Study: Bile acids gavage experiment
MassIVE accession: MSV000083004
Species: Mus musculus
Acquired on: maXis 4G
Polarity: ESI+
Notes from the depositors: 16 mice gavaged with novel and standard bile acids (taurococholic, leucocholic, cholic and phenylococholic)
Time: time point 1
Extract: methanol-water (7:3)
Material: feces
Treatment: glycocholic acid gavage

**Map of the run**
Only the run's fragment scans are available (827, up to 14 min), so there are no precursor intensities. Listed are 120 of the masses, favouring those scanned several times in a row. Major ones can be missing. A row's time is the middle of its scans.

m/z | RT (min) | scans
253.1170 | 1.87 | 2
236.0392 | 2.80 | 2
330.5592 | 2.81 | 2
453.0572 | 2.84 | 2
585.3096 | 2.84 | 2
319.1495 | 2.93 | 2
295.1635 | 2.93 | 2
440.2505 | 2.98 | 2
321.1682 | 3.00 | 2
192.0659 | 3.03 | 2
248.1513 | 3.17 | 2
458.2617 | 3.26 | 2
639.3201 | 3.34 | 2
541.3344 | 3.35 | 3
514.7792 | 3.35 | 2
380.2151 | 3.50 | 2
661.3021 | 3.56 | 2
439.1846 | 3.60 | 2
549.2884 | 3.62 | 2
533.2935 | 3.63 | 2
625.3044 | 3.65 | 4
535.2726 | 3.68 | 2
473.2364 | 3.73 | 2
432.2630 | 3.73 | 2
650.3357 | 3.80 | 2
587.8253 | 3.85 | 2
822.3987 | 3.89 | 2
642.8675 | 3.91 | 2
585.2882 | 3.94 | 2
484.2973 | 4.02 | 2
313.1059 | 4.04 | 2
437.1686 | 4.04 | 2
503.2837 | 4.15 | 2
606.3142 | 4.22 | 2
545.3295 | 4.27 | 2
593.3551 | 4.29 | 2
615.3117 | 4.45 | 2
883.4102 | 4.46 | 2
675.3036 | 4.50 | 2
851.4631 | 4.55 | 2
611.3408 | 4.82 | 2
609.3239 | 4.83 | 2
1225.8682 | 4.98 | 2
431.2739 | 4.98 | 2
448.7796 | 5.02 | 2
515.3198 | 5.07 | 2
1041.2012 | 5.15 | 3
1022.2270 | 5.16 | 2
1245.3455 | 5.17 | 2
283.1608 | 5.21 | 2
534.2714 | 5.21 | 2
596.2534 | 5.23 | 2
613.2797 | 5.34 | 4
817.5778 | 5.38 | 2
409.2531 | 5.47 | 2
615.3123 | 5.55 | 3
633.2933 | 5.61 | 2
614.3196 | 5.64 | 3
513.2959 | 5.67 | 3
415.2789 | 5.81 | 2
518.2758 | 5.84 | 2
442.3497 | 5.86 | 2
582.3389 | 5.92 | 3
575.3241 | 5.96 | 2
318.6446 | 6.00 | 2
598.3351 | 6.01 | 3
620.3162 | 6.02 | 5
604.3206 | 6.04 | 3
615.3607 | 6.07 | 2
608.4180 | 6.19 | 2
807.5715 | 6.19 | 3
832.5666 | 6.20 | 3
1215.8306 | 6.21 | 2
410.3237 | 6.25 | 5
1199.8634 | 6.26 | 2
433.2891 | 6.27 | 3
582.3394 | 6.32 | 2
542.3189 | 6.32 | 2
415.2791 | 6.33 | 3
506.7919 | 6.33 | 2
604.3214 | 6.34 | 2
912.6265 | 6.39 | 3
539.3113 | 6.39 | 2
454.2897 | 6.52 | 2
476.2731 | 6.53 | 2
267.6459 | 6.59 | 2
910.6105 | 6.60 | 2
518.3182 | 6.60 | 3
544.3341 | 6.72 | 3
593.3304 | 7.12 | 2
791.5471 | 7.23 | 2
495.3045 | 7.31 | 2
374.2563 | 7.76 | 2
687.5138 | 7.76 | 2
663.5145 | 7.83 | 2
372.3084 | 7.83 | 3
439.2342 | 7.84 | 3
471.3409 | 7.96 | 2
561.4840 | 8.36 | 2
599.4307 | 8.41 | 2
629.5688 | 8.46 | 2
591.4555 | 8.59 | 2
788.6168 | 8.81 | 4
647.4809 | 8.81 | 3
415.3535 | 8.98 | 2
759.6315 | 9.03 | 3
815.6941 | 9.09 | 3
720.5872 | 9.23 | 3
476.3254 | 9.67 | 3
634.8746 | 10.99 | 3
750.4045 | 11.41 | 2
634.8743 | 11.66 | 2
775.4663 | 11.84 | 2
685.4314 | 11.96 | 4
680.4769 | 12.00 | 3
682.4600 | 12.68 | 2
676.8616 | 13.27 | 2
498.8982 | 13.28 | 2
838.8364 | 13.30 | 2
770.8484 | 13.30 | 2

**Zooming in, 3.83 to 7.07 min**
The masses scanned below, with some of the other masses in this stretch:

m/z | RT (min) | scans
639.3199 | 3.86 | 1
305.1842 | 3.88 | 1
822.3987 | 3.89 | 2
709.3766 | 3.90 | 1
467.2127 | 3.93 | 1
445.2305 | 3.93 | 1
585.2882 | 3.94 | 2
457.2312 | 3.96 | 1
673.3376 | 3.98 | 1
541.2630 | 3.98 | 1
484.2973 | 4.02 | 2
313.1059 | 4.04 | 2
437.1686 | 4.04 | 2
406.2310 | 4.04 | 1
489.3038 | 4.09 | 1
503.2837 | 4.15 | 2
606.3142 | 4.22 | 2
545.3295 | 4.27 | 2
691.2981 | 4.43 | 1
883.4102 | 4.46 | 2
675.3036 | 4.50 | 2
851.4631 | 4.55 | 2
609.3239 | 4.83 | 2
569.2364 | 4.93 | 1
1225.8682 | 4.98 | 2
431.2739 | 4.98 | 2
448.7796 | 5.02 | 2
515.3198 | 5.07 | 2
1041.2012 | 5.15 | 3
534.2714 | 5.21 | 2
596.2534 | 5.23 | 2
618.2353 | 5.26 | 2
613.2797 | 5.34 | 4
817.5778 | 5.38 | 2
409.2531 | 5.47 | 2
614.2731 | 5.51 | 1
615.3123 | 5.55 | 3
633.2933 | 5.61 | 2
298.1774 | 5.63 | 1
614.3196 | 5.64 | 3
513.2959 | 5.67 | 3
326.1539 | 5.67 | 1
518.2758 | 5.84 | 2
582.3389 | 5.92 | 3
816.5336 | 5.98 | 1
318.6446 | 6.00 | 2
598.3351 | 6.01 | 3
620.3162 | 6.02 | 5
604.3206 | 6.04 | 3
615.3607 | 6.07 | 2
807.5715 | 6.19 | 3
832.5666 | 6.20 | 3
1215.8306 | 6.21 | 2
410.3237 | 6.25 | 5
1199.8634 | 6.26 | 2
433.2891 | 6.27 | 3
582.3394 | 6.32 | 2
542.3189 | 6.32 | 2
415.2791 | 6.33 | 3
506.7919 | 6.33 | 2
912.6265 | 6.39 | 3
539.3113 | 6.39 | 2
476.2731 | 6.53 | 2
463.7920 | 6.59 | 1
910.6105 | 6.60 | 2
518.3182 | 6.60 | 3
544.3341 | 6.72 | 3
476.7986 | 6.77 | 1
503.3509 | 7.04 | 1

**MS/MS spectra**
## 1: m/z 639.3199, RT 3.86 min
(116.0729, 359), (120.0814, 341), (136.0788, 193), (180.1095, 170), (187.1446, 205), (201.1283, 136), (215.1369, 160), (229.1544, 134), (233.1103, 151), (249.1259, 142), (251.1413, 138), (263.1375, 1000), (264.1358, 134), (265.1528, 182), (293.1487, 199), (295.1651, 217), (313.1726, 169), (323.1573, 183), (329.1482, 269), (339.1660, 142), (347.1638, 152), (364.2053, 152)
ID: Tentative composition C30H47N4O11+. This ion alone may not settle the call.
Peaks:
- 364.2053 = C24H28O3+•
- 347.1638 = C23H23O3+
- 295.1651 = C15H23N2O4+
- 293.1487 = C15H21N2O4+
- 264.1358 = C13H18N3O3+
- 229.1544 = C11H21N2O3+
- 201.1283 = C14H17O+
- 187.1446 = C9H19N2O2+
- 120.0814 = C8H10N+

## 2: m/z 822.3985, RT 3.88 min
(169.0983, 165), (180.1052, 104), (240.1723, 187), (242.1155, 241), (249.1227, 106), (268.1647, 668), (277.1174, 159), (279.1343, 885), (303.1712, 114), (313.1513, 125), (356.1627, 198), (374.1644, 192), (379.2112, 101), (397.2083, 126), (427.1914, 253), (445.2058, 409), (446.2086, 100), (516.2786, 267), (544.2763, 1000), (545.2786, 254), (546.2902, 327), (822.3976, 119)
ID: C41H56N7O11+; most likely C41H55N7O11 as [M+H]+. No structure assigned. Likely class: Carboxylic acids and derivatives.
Peaks:
- 822.3976 = precursor
- 303.1712 = C17H23N2O3+
- 249.1227 = C13H17N2O3+
- 169.0983 = C8H13N2O2+

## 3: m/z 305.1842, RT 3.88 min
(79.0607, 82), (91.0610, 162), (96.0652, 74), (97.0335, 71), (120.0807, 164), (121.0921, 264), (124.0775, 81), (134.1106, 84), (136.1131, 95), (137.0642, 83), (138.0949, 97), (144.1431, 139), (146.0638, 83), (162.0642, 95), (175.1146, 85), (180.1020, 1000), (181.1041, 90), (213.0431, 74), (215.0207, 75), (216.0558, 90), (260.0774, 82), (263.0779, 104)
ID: C17H25N2O3+; most likely C17H24N2O3 as [M+H]+. No structure assigned.
Peaks:
- 180.1020 = C10H14NO2+
- 136.1131 = C9H14N+
- 120.0807 = C8H10N+

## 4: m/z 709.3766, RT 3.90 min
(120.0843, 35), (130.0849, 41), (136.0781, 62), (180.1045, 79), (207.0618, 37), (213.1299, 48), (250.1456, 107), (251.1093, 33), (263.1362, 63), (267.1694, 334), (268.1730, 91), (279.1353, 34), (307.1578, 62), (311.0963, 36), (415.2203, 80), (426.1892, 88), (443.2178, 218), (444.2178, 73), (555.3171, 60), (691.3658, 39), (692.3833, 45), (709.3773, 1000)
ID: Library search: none. No confident formula.

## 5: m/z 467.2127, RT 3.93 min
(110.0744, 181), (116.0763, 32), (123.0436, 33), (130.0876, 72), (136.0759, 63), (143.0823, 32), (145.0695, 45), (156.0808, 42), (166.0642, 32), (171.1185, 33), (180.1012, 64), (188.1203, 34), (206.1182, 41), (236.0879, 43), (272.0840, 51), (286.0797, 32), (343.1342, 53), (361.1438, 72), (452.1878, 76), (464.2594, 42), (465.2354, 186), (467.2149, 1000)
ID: Tentative composition C24H32N2NaO6+. This ion alone may not settle the call.
Peaks:
- 467.2149 = precursor
- 343.1342 = C23H19O3+
- 286.0797 = C14H15NaO5+•
- 236.0879 = C10H15NNaO4+
- 206.1182 = C12H16NO2+
- 188.1203 = C13H16O+•
- 156.0808 = C11H10N+
- 136.0759 = C8H10NO+
- 130.0876 = C6H12NO2+
- 123.0436 = C7H7O2+

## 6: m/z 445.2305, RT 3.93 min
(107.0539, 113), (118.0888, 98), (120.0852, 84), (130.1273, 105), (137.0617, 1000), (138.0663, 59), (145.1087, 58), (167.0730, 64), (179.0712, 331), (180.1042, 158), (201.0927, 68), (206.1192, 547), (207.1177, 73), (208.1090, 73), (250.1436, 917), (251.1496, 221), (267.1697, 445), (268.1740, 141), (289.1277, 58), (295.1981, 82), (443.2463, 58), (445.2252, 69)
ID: C24H33N2O6+; most likely C24H32N2O6 as [M+H]+. No structure assigned.
Ranked candidates for C24H32N2O6 [M+H]+:
- JBIR-94, COc1cc(CCC(=O)NCCCCNC(=O)CCc2ccc(O)c(OC)c2)ccc1O, p=0.38
- not listed, p=0.62
Peaks:
- 267.1697 = C14H23N2O3+
- 250.1436 = C14H20NO3+
- 207.1177 = C16H15+
- 206.1192 = C12H16NO2+
- 201.0927 = C13H13O2+
- 179.0712 = C10H11O3+

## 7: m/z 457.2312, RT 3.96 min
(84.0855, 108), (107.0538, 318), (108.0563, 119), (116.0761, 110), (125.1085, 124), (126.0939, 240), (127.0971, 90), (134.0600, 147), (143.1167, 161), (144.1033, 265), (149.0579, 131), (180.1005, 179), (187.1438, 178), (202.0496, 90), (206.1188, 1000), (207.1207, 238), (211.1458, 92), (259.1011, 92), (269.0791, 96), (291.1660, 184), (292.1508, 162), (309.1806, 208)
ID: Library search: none. No confident formula. By mass alone: 144.1033 C7H14NO2+, 125.1085 C7H13N2+.

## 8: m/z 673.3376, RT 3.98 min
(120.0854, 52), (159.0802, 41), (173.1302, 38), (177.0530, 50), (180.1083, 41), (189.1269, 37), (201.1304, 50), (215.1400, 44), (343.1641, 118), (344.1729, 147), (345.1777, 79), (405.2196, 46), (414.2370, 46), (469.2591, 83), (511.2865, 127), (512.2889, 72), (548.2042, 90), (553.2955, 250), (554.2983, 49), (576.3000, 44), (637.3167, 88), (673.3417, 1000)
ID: C32H50N4NaO10+; most likely C32H50N4O10 as [M+Na]+. No structure assigned. This ion alone may not settle the call.
Peaks:
- 673.3417 = precursor
- 576.3000 = C28H45N2NaO9+•
- 189.1269 = C13H17O+
- 177.0530 = C8H10NaO3+
- 159.0802 = C11H11O+

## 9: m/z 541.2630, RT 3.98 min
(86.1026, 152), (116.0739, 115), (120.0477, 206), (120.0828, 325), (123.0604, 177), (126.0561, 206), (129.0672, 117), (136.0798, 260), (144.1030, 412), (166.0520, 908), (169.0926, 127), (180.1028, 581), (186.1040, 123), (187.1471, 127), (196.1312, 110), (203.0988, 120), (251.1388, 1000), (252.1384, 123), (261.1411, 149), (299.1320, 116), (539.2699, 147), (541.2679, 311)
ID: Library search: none. No confident formula. By mass alone: 144.1030 C7H14NO2+, 126.0561 C6H8NO2+.

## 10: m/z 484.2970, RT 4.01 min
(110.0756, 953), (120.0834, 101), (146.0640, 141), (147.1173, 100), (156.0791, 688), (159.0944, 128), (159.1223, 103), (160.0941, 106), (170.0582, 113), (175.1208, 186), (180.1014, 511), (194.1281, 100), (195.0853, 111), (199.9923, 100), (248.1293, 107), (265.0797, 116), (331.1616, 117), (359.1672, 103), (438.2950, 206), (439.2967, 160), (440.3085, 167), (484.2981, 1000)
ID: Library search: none. No confident formula. Neutral losses: CO2 to 440.3085, CH2O2 to 438.2950. By mass alone: 147.1173 C11H15+.

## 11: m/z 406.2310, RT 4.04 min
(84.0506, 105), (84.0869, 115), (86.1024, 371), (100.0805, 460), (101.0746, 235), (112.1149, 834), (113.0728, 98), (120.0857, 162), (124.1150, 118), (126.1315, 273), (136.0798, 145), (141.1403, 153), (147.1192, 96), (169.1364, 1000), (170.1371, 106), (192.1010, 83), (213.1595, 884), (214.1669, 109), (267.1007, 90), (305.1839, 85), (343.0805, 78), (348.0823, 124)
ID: Tentative composition C21H32N3O5+. A better scan would help confirm this. Much of the strong signal is not assigned to this ion.

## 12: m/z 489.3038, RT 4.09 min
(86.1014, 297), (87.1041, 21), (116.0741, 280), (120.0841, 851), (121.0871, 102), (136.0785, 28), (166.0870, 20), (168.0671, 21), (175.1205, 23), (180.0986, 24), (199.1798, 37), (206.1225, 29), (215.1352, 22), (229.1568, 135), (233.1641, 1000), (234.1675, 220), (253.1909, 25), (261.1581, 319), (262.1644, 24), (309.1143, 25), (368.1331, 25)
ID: Composition C26H41N4O5+; not identified further.

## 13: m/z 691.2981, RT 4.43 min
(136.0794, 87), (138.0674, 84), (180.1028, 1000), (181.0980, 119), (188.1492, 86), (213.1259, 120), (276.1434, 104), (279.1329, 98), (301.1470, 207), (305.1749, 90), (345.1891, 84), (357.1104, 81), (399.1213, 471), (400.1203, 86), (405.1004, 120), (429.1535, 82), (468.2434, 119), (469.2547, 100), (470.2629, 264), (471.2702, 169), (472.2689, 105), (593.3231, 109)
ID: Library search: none. No confident formula. Neutral losses: H3PO4 to 593.3231.

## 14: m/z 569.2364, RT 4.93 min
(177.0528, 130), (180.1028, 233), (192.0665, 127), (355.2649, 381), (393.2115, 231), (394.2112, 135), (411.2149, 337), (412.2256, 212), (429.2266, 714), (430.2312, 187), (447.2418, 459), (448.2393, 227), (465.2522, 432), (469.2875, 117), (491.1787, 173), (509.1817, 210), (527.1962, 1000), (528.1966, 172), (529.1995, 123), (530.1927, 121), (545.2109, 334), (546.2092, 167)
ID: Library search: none. No confident formula. Neutral losses: C3H6 to 527.1962, C6H8O6 to 393.2115.

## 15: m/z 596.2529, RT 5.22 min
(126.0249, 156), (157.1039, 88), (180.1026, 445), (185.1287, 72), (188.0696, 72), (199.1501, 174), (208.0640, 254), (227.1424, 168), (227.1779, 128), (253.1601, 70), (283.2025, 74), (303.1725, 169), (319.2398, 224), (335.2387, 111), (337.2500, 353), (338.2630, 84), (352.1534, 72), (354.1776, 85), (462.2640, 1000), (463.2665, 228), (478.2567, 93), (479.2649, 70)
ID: C26H46NO10S2+; most likely C26H45NO10S2 as [M+H]+. No structure assigned. Likely class: Steroids and steroid derivatives.
Ranked candidates for C26H45NO10S2 [M+H]+:
- 3-Sulfocholyltaurine, CC(CCC(=O)NCCS(=O)(=O)O)C1CCC2C3C(O)CC4CC(OS(=O)(=O)O)CCC4(C)C3CC(O)C12C, p=0.23
- CC(CCC(=O)NCCS(=O)(=O)O)C1CCC2C3C(OS(=O)(=O)O)CC4CC(O)CCC4(C)C3CC(O)C12C, p=0.06
- not listed, p=0.71
Peaks:
- 303.1725 = C22H23O+
- 253.1601 = C18H21O+
- 227.1424 = C16H19O+
- 208.0640 = C7H14NO4S+
- 180.1026 = C10H14NO2+
- 157.1039 = C9H17S+

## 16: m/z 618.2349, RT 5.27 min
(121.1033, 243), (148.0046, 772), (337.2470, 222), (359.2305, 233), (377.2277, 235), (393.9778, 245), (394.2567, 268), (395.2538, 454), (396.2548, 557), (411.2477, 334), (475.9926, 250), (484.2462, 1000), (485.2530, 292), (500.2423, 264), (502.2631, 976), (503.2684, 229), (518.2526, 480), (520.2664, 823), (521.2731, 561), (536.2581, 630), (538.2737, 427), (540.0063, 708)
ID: Appears at about the same time as scan 15, and the two masses fit one molecule, C26H45NO10S2, as [M+H]+ there and [M+Na]+ here. So this ion is probably C26H45NNaO10S2+.
Ranked candidates for C26H45NO10S2 [M+Na]+:
- 3-Sulfocholyltaurine, CC(CCC(=O)NCCS(=O)(=O)O)C1CCC2C3C(O)CC4CC(OS(=O)(=O)O)CCC4(C)C3CC(O)C12C, p=0.08
- CC(CCC(=O)NCCS(=O)(=O)O)C1CCC2C3C(OS(=O)(=O)O)CC4CC(O)CCC4(C)C3CC(O)C12C, p=0.03
- not listed, p=0.89
Peaks:
- 538.2737 = C26H43NaO10+•
- 521.2731 = C26H42NaO9+
- 485.2530 = C23H42NaO7S+
- 148.0046 = C2H7NNaO3S+

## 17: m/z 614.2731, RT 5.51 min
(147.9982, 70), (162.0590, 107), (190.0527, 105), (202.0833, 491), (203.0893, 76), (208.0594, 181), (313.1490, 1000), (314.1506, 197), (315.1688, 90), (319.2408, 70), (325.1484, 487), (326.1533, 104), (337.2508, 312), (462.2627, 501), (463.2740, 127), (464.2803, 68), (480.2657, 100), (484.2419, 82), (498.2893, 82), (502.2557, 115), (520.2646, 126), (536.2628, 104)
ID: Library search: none. Tentative formulas, best first: C33H44NO8S+, score 0.09.

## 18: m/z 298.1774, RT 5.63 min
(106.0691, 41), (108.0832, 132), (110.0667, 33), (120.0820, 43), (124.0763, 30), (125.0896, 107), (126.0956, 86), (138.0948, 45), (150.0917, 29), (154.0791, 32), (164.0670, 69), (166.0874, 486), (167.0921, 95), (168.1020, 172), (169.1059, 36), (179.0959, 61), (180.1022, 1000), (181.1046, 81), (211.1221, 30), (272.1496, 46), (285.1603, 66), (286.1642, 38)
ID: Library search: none. Tentative formulas, best first: C19H24NO2+, score 0.71. The first would be C19H23NO2 as [M+H]+. Assuming C19H24NO2+: peaks explained: 180.1022 C10H14NO2+, 168.1020 C9H14NO2+, 166.0874 C9H12NO2+, 120.0820 C8H10N+.

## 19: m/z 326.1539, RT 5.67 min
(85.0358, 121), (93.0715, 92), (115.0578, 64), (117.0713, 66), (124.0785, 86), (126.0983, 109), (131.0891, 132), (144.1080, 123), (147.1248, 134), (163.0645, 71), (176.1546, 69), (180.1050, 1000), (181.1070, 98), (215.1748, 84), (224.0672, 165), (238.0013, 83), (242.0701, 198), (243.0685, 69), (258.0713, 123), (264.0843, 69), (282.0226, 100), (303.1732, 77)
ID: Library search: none. No confident formula. By mass alone: 147.1248 C5H15N4O+, 117.0713 C9H9+.

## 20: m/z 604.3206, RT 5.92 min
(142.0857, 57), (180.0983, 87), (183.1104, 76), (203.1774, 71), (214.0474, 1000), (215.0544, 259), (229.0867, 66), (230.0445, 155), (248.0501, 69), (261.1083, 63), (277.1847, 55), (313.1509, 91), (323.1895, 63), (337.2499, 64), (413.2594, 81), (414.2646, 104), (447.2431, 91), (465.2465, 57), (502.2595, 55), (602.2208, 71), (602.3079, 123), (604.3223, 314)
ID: C34H47NNaO7+; most likely C34H47NO7 as [M+Na]+. No structure assigned. Likely class: Steroids and steroid derivatives. This ion alone may not settle the call.
Peaks:
- 604.3223 = precursor
- 465.2465 = C32H33O3+
- 337.2499 = C22H34NaO+
- 261.1083 = C13H18NaO4+
- 229.0867 = C14H13O3+
- 214.0474 = C10H9NNaO3+
- 142.0857 = C7H12NO2+

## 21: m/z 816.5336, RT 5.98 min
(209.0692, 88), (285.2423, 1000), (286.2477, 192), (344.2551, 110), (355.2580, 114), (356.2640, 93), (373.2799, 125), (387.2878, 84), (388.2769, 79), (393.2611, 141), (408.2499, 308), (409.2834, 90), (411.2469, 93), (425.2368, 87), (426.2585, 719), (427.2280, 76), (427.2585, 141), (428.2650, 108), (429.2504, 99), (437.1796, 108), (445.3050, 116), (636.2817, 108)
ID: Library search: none. No confident formula.

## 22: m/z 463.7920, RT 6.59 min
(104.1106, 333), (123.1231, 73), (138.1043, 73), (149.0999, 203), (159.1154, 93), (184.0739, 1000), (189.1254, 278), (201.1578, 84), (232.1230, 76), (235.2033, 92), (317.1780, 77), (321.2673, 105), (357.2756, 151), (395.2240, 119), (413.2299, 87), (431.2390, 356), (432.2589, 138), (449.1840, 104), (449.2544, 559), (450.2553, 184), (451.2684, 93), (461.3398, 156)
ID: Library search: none. No confident formula.

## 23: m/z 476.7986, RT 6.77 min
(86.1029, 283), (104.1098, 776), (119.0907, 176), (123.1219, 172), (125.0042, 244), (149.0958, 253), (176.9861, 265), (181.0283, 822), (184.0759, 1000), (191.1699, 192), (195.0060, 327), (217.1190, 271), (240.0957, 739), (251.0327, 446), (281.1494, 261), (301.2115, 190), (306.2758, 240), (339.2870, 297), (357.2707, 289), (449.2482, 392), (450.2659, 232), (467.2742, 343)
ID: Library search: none. No confident formula.

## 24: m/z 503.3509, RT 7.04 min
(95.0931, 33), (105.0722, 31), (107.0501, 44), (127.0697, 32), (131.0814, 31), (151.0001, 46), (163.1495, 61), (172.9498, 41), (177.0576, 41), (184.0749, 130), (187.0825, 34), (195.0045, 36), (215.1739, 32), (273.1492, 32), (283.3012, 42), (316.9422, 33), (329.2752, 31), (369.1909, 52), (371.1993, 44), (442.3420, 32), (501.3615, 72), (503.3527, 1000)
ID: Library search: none. No confident formula. By mass alone: 163.1495 C12H19+, 131.0814 C5H11N2O2+, 107.0501 C7H7O+.

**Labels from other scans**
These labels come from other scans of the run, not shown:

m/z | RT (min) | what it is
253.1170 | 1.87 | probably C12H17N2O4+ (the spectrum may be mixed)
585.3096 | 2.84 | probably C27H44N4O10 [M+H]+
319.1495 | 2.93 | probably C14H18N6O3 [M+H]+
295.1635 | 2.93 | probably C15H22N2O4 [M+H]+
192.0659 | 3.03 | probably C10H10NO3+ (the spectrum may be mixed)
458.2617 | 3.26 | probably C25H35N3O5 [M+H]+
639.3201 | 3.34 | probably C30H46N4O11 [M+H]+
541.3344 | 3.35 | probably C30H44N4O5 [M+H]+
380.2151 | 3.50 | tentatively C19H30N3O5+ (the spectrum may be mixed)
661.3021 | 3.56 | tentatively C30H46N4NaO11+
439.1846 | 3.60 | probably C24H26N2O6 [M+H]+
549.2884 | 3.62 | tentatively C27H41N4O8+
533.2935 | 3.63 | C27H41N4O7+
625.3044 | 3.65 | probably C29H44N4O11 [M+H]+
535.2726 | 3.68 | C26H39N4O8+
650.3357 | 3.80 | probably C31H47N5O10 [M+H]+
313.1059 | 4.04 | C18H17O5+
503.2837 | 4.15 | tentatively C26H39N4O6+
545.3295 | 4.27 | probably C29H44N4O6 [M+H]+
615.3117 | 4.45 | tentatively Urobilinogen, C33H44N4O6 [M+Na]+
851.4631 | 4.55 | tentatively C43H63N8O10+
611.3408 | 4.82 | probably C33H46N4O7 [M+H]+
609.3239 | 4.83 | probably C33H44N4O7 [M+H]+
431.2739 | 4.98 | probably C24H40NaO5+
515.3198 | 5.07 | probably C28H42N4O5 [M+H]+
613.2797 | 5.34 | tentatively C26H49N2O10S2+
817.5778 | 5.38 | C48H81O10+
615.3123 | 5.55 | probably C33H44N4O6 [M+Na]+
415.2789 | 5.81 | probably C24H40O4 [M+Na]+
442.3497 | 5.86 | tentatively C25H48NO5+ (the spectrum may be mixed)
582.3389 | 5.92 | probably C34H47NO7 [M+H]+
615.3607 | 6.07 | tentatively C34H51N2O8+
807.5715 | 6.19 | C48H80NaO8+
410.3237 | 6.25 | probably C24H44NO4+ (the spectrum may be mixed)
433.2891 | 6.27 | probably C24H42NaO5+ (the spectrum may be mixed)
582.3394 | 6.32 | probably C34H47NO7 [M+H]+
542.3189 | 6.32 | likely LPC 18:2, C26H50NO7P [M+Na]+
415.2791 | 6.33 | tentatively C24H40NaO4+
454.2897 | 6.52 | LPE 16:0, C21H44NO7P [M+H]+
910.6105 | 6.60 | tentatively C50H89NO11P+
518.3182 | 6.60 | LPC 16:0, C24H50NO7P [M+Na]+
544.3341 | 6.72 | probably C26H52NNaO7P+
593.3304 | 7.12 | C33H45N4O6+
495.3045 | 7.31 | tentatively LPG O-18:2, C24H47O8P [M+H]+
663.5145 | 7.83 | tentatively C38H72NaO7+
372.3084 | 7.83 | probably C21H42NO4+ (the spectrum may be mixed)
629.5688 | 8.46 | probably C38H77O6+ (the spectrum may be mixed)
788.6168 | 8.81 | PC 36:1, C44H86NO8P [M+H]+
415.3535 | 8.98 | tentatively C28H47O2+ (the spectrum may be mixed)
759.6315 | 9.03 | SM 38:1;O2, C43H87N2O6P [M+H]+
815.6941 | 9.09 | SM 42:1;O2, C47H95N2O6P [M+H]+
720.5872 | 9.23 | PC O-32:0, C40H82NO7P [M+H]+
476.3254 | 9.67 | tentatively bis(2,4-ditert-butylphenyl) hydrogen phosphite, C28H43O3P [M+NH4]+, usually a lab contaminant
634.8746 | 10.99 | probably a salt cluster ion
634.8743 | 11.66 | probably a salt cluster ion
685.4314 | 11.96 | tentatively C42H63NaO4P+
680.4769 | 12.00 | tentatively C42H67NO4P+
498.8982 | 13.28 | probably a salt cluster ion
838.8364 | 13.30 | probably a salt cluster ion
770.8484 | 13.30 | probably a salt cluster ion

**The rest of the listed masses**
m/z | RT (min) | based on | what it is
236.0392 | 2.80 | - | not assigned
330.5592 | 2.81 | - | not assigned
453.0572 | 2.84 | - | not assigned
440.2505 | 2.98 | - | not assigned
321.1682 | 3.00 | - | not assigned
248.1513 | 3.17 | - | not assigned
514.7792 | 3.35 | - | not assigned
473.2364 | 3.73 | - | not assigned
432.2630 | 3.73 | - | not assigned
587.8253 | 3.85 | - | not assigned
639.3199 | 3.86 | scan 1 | tentatively C30H47N4O11+
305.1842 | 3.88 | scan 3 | probably C17H24N2O3 [M+H]+
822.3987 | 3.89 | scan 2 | probably C41H55N7O11 [M+H]+
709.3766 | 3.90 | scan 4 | not assigned
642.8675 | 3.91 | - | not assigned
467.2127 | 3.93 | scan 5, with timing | probably [M+Na]+ of the molecule that gives 445.2305 (C24H32N2O6)
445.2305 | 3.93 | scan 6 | probably C24H32N2O6 [M+H]+
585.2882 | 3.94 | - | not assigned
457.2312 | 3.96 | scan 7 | not assigned
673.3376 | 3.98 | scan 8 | probably C32H50N4O10 [M+Na]+
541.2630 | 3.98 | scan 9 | not assigned
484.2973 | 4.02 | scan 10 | not assigned
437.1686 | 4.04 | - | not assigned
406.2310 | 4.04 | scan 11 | tentatively C21H32N3O5+ (the spectrum may be mixed)
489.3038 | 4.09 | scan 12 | probably C26H41N4O5+
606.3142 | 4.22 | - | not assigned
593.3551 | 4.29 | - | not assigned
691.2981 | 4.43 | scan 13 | not assigned
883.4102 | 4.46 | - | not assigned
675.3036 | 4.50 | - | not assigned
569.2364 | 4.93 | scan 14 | not assigned
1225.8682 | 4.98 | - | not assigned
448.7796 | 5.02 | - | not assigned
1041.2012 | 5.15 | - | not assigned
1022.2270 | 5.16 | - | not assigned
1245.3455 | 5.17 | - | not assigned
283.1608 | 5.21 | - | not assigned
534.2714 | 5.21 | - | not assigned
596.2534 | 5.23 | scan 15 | probably C26H45NO10S2 [M+H]+
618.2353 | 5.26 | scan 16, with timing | probably [M+Na]+ of the molecule that gives 596.2534 (C26H45NO10S2)
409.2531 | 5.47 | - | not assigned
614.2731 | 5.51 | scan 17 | not assigned
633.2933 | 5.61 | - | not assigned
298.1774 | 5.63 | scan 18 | not assigned
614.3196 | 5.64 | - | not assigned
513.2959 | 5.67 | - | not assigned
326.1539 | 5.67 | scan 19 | not assigned
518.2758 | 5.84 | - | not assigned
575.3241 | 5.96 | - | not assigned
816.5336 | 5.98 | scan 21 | not assigned
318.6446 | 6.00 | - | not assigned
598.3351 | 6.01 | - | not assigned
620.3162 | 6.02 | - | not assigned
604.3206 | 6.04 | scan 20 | probably C34H47NO7 [M+Na]+
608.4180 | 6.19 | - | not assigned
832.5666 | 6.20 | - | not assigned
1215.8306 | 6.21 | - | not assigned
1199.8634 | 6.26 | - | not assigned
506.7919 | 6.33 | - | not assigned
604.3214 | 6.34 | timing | probably [M+Na]+ of the molecule that gives 582.3394 (C34H47NO7)
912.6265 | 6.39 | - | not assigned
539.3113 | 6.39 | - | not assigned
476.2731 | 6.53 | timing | probably [M+Na]+ of the molecule that gives 454.2897 (LPE 16:0)
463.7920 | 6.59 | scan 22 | not assigned
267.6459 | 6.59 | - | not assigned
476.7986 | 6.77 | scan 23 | not assigned
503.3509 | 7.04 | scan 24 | not assigned
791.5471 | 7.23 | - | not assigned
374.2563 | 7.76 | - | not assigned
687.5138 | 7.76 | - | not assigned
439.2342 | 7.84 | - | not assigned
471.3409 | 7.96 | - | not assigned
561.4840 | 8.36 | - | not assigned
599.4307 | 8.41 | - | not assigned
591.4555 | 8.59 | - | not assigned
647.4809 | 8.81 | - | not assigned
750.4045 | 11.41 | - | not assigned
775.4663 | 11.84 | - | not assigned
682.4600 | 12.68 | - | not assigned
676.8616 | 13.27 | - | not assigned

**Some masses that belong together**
- At 3.93 min, 2 masses probably come from one molecule, C24H32N2O6: 445.2305 [M+H]+ and 467.2127 [M+Na]+.
- At 5.23 min, 2 masses probably come from one molecule, C26H45NO10S2: 596.2534 [M+H]+ and 618.2353 [M+Na]+.
- At 6.32 min, 2 masses probably come from one molecule, C34H47NO7: 582.3394 [M+H]+ and 604.3214 [M+Na]+.
- At 6.52 min, 2 masses probably come from one molecule, LPE 16:0 (C21H44NO7P): 454.2897 [M+H]+ and 476.2731 [M+Na]+.